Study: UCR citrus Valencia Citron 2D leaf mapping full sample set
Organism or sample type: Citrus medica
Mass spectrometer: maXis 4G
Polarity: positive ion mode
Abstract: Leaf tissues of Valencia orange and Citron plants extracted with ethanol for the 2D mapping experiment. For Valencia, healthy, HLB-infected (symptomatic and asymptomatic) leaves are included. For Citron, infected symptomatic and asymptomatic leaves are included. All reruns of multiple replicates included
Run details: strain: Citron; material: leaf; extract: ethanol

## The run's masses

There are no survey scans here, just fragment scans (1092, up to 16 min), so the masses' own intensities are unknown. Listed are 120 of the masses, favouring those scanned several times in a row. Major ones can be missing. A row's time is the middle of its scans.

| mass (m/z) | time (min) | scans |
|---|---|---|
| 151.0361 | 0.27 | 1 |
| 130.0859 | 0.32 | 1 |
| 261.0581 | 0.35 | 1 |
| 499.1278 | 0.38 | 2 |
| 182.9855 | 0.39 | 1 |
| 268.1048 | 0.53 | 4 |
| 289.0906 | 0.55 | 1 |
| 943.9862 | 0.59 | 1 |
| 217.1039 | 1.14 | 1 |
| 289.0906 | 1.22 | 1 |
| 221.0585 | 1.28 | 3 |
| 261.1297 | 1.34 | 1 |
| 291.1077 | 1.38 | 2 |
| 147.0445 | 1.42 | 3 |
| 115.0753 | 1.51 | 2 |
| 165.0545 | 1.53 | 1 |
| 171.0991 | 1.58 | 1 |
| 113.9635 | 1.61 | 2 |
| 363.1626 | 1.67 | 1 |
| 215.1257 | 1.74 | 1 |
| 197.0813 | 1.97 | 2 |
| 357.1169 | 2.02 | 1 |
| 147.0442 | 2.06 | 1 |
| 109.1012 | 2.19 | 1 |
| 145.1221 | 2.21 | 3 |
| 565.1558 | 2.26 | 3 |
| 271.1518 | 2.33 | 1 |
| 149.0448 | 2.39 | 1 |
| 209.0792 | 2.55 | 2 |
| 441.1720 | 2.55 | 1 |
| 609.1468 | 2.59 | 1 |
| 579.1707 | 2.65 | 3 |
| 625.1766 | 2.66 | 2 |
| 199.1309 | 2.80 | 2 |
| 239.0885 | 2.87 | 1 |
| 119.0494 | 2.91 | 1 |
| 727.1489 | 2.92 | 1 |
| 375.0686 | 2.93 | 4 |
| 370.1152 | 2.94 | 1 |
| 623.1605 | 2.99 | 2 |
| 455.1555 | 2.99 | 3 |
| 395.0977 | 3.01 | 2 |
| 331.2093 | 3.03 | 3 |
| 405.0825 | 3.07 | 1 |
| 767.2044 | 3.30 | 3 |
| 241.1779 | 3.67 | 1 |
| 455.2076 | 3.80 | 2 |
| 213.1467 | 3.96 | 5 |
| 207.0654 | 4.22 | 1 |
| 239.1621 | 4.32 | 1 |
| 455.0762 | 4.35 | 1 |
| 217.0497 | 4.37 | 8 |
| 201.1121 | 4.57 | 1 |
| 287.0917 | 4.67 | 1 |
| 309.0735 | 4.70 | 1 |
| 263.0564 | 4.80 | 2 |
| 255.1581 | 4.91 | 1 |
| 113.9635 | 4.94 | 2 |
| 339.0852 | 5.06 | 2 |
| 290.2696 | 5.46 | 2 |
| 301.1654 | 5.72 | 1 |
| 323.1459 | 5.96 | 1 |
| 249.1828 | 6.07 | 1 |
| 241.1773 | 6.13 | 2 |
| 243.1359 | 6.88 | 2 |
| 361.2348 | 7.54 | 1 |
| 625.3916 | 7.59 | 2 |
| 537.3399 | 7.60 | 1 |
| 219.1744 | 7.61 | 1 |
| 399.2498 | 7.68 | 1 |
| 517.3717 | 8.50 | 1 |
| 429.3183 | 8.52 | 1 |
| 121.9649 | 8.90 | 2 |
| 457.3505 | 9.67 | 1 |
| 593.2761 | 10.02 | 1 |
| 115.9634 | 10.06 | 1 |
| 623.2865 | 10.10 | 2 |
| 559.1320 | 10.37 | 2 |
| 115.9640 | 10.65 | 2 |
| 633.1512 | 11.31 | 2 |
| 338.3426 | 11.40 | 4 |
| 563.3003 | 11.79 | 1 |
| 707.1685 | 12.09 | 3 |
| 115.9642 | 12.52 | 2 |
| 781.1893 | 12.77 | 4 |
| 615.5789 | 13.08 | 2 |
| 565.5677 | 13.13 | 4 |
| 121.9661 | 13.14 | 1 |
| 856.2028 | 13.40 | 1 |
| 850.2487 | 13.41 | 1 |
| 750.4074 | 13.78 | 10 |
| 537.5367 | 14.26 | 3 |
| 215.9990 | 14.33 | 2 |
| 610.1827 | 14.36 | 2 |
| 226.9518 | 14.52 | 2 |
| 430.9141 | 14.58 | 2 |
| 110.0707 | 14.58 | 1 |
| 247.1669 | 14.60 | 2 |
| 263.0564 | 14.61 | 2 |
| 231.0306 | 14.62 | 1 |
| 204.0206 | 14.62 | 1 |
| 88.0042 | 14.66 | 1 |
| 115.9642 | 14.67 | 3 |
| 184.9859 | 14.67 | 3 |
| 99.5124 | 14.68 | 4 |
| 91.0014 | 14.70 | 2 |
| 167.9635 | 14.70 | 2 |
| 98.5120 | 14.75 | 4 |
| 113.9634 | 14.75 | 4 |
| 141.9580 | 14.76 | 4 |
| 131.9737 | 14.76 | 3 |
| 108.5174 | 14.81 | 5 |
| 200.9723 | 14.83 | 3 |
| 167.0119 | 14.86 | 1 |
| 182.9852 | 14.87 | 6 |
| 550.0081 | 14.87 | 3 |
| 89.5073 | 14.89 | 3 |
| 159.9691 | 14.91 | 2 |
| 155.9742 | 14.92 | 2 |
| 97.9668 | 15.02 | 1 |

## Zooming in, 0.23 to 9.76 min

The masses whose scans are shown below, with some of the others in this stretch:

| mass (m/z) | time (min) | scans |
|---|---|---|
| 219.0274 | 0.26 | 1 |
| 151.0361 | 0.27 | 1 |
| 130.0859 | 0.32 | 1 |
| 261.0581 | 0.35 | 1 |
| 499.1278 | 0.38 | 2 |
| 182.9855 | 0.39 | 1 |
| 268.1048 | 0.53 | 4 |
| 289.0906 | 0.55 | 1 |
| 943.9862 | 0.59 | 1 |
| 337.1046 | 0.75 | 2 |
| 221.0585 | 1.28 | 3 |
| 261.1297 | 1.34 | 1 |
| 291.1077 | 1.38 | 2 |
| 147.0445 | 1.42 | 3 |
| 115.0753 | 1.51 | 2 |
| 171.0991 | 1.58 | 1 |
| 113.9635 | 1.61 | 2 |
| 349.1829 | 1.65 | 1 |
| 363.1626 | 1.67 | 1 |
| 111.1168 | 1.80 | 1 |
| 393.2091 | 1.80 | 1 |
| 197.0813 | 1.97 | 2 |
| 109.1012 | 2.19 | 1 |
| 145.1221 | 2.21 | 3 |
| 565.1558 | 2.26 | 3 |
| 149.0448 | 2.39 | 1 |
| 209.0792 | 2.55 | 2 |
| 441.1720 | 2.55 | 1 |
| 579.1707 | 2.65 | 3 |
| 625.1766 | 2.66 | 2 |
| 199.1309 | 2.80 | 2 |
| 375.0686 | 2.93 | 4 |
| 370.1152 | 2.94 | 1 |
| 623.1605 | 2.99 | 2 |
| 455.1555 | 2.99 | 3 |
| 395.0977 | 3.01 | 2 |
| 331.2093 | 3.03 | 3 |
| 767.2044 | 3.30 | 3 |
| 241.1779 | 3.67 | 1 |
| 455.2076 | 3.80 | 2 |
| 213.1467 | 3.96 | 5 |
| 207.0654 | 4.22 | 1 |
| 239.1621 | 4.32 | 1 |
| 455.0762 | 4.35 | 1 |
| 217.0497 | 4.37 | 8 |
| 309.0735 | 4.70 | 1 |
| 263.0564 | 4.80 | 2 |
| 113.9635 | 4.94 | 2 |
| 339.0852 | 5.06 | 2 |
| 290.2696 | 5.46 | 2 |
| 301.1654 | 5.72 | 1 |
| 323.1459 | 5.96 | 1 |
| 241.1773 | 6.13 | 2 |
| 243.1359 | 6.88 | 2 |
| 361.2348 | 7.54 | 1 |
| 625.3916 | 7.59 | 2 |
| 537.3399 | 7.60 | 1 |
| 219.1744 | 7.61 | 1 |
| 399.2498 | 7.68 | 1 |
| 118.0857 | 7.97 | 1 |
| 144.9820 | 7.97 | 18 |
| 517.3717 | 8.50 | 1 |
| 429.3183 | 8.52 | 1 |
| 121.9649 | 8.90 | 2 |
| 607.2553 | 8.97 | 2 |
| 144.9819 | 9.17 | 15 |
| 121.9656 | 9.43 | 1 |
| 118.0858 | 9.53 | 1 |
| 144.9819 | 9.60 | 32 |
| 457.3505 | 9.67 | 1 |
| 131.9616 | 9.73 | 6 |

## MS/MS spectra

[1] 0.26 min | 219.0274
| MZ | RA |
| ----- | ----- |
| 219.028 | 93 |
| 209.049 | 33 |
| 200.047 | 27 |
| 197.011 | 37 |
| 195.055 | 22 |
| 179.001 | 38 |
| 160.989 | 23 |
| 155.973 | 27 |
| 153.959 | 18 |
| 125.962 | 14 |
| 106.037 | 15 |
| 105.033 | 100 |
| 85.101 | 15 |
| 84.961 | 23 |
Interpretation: No formula scored well. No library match.

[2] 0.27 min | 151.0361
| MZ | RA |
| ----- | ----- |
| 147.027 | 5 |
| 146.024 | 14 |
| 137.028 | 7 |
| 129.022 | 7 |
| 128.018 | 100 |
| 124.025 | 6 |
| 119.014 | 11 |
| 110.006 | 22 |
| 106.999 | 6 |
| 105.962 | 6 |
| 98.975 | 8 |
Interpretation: Probably not a sample metabolite as such: magnesium adduct ion, MgC5H7N2O2+.

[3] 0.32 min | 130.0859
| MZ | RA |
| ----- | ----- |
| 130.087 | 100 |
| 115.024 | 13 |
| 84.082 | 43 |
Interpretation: C6H12NO2+; most likely C6H11NO2 as [M+H]+. No structure assigned. Class: Carboxylic acids and derivatives. This scan alone may not settle the call.
Possible structures for C6H11NO2 [M+H]+ (probability):
  Pipecolic acid, O=C(O)C1CCCCN1 (16%)
  none of these (84%)

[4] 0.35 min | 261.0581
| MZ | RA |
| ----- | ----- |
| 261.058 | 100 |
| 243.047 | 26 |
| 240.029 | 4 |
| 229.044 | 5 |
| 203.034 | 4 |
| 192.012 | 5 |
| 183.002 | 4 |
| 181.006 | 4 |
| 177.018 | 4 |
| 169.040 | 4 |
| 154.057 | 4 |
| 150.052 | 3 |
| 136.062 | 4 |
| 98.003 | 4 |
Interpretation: Neutral losses: H2O to 243.047. Best ion formula, uncertain: C8H14NaO8+. This scan alone may not settle the call.

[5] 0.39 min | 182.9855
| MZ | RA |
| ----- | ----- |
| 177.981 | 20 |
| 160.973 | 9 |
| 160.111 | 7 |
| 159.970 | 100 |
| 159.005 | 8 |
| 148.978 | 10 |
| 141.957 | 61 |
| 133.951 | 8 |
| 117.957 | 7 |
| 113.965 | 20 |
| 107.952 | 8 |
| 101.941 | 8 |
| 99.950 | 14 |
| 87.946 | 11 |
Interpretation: Reads as inorganic or metal-containing ion.

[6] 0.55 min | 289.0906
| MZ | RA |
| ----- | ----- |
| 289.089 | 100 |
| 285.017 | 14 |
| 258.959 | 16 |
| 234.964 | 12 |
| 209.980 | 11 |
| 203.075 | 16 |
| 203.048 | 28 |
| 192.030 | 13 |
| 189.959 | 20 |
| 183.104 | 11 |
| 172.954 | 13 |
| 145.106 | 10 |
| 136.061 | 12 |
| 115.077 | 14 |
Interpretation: Best ion formula, uncertain: C10H18NaO8+. This scan alone may not settle the call. Much of the strong signal is not assigned to this ion.

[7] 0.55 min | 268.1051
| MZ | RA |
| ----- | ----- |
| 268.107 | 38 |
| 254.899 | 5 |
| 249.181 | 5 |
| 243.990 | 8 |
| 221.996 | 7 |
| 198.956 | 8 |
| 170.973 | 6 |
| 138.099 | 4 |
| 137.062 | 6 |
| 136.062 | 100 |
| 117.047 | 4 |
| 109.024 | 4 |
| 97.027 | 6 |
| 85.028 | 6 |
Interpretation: Neutral losses: C5H8O4 to 136.062. C10H14N5O4+; most likely C10H13N5O4 as [M+H]+. No structure assigned. This scan alone may not settle the call.
Possible structures for C10H13N5O4 [M+H]+ (probability):
  Adenosine, Nc1ncnc2c1ncn2C1OC(CO)C(O)C1O (24%)
  none of these (76%)

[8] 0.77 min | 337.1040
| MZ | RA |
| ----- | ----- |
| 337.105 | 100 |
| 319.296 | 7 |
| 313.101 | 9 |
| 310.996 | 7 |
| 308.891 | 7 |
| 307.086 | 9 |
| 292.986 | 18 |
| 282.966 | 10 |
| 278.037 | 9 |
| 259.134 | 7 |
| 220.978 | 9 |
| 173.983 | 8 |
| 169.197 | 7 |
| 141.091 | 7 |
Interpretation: No formula scored well. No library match.

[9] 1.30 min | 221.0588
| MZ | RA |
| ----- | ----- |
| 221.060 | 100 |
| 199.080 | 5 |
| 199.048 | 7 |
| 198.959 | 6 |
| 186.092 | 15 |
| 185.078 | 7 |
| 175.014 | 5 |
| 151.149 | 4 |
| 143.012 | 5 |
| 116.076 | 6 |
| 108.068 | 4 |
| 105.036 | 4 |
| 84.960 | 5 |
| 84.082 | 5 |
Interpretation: Neutral losses: C6H6 to 143.012. Ion formula C10H10ClN4+; adduct and structure open. This scan alone may not settle the call.

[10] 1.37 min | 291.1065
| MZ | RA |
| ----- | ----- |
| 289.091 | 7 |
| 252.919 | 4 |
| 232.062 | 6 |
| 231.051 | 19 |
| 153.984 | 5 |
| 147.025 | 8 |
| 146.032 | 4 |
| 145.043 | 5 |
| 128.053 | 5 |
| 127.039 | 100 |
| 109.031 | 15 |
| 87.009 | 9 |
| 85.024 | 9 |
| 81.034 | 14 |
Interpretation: Best ion formula, uncertain: C12H19O8+. This scan alone may not settle the call.

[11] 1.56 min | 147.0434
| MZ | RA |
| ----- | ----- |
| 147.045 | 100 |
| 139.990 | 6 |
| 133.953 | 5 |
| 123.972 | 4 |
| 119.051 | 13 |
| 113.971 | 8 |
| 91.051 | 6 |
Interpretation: Ion formula C9H7O2+; adduct and structure open. This scan alone may not settle the call.

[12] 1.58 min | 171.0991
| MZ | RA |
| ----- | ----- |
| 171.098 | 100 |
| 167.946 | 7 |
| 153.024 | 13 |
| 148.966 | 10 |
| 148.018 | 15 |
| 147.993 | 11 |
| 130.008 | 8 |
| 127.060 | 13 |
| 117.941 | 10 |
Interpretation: Ion formula C7H16NaO3+; adduct and structure open. Another ion of the same compound would help confirm this.

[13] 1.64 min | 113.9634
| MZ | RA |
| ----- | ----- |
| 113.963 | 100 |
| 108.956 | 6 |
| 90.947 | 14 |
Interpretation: Probably not a sample metabolite as such: iron adduct ion, FeC2H4NO+. This scan alone may not settle the call.

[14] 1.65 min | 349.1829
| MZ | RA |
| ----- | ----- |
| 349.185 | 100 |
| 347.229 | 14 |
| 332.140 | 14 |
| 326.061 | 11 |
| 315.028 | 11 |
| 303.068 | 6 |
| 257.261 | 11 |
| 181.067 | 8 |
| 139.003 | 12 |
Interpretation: Ion formula C14H30NaO8+; adduct and structure open. Another ion of the same compound would help confirm this.

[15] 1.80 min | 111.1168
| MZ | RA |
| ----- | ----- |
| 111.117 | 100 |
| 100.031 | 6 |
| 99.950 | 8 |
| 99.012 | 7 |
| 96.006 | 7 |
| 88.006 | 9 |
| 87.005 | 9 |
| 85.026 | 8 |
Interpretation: Best ion formula, uncertain: C8H15+.

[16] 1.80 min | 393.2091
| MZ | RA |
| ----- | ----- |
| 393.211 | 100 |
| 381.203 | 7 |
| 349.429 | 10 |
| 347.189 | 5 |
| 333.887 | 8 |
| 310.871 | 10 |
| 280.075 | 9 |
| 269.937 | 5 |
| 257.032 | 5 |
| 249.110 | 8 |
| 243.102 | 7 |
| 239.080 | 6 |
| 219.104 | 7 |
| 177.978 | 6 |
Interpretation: Best ion formula, uncertain: C16H34NaO9+. Another ion of the same compound would help confirm this.

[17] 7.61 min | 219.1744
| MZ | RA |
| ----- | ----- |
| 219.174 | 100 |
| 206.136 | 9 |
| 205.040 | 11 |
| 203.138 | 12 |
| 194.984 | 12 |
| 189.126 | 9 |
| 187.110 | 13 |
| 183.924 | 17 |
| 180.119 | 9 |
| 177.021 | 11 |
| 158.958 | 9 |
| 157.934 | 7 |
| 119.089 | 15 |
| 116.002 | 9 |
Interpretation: Best ion formula, uncertain: C15H23O+. This scan alone may not settle the call.

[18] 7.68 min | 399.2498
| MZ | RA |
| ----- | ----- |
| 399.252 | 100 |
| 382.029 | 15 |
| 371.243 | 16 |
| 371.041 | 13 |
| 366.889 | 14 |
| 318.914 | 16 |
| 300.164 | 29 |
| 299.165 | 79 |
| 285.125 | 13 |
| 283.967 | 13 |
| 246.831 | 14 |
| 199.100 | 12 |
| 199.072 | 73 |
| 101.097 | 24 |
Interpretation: Best ion formula, uncertain: C18H40O7P+. Much of the strong signal is not assigned to this ion.

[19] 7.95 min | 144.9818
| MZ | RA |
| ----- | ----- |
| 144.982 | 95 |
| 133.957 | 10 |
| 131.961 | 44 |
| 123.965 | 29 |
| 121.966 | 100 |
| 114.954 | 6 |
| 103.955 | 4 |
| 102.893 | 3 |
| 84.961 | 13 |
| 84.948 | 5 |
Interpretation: Reads as inorganic or metal-containing ion.

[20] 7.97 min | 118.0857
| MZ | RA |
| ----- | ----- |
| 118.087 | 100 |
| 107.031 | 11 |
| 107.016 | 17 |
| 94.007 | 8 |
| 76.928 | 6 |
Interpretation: Best ion formula, uncertain: C5H12NO2+.

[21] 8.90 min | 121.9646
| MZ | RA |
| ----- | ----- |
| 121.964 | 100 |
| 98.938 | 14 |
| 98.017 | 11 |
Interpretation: Reads as inorganic or metal-containing ion. This scan alone may not settle the call.

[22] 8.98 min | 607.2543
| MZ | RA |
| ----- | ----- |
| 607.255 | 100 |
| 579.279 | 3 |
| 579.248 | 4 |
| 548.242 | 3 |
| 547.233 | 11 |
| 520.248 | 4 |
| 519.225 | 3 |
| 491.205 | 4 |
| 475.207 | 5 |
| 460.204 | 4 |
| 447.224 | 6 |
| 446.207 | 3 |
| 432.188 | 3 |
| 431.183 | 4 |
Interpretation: Neutral losses: C2H4O2 to 547.233, C5H8O4 to 475.207. Best ion formula, uncertain: C35H35N4O6+. This scan alone may not settle the call.

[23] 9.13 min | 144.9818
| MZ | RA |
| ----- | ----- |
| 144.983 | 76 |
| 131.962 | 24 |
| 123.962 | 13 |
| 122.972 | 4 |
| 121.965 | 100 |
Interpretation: Reads as inorganic or metal-containing ion.

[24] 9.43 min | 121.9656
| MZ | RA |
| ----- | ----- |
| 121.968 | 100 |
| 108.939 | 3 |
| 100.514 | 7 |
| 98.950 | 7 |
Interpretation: Reads as inorganic or metal-containing ion. This scan alone may not settle the call.

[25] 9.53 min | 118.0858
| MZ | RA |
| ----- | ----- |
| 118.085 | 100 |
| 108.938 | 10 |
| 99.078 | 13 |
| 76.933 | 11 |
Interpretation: Best ion formula, uncertain: C5H12NO2+.

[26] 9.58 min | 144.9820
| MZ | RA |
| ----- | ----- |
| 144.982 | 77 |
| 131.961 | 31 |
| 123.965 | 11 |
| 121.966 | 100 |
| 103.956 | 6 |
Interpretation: Reads as inorganic or metal-containing ion.

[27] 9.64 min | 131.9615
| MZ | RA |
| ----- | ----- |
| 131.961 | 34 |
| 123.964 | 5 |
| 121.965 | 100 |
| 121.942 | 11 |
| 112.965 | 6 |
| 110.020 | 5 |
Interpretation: Reads as inorganic or metal-containing ion.

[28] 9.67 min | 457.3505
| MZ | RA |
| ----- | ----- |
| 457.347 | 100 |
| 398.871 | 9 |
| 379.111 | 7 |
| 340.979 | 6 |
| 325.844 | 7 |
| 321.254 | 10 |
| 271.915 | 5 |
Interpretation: Ion formula C24H50NaO6+; adduct and structure open. Another ion of the same compound would help confirm this.

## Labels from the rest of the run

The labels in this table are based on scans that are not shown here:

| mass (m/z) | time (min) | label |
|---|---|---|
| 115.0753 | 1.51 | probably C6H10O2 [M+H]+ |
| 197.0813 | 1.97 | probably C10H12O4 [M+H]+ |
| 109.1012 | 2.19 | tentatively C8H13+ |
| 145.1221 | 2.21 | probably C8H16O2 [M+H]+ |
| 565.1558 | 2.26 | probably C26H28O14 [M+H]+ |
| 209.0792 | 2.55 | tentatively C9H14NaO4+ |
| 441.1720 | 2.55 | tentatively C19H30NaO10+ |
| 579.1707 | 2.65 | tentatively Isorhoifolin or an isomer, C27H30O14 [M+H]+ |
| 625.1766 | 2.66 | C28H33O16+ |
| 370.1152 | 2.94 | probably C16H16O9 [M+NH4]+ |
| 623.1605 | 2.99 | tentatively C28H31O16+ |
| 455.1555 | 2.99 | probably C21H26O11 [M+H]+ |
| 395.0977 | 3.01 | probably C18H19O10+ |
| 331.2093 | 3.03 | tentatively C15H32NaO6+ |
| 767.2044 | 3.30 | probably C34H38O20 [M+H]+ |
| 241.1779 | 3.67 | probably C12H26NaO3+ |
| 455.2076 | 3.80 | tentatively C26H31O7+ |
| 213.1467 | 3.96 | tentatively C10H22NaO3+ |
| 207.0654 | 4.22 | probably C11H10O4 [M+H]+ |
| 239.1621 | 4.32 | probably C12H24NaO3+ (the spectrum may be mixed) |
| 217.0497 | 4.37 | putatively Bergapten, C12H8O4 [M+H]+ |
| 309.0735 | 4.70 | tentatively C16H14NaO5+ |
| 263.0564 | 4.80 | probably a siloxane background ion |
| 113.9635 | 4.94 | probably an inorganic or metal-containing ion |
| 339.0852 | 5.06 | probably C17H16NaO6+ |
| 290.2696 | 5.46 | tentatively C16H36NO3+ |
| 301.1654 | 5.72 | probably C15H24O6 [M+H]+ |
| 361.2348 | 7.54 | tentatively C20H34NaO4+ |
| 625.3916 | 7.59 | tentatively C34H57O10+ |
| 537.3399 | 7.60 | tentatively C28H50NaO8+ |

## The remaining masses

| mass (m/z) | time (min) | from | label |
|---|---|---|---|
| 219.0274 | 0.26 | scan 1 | unknown |
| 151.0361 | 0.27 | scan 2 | probably a magnesium adduct ion |
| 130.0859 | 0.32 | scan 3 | probably C6H11NO2 [M+H]+ |
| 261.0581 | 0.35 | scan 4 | tentatively C8H14NaO8+ |
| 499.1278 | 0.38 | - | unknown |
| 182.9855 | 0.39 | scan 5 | probably an inorganic or metal-containing ion |
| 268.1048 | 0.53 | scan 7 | probably C10H13N5O4 [M+H]+ |
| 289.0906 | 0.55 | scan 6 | tentatively C10H18NaO8+ (the spectrum may be mixed) |
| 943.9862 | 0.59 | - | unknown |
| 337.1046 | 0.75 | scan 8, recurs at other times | unknown (perhaps background, or a peak's tail) |
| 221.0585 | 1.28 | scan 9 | probably C10H10ClN4+ |
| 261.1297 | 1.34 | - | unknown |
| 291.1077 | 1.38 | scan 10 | tentatively C12H19O8+ |
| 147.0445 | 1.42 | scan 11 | probably C9H7O2+ |
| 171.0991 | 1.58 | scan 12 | probably C7H16NaO3+ |
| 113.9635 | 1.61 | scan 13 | probably an iron adduct ion |
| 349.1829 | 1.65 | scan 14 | probably C14H30NaO8+ |
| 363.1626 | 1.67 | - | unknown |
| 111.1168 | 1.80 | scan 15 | tentatively C8H15+ |
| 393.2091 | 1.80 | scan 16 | tentatively C16H34NaO9+ |
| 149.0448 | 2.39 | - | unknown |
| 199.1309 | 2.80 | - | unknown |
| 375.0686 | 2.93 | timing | probably [M+Na]+ of the molecule that gives 370.1152 (C16H16O9) |
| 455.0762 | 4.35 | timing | probably [2M+Na]+ of the molecule that gives 217.0497 (putatively Bergapten) |
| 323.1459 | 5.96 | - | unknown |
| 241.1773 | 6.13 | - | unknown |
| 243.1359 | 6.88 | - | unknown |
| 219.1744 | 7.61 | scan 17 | tentatively C15H23O+ |
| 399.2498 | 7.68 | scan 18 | tentatively C18H40O7P+ (the spectrum may be mixed) |
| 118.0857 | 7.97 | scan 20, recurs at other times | tentatively C5H12NO2+ (perhaps background, or a peak's tail) |
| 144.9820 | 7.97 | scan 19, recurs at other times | probably an inorganic or metal-containing ion (perhaps background, or a peak's tail) |
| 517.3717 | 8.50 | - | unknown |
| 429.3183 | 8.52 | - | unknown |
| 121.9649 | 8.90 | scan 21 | probably an inorganic or metal-containing ion |
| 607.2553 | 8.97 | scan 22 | tentatively C35H35N4O6+ |
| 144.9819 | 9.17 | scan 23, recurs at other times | probably an inorganic or metal-containing ion (perhaps background, or a peak's tail) |
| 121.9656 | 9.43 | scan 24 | probably an inorganic or metal-containing ion |
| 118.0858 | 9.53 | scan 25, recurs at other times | tentatively C5H12NO2+ (perhaps background, or a peak's tail) |
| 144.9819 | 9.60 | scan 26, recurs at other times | probably an inorganic or metal-containing ion (perhaps background, or a peak's tail) |
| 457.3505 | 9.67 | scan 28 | probably C24H50NaO6+ |
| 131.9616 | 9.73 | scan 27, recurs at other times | probably an inorganic or metal-containing ion (perhaps background, or a peak's tail) |

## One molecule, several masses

- At 2.94 min, 2 masses probably come from one molecule, C16H16O9: 370.1152 [M+NH4]+ and 375.0686 [M+Na]+.
- At 4.37 min, 2 masses probably come from one molecule, putatively Bergapten (C12H8O4): 217.0497 [M+H]+ and 455.0762 [2M+Na]+.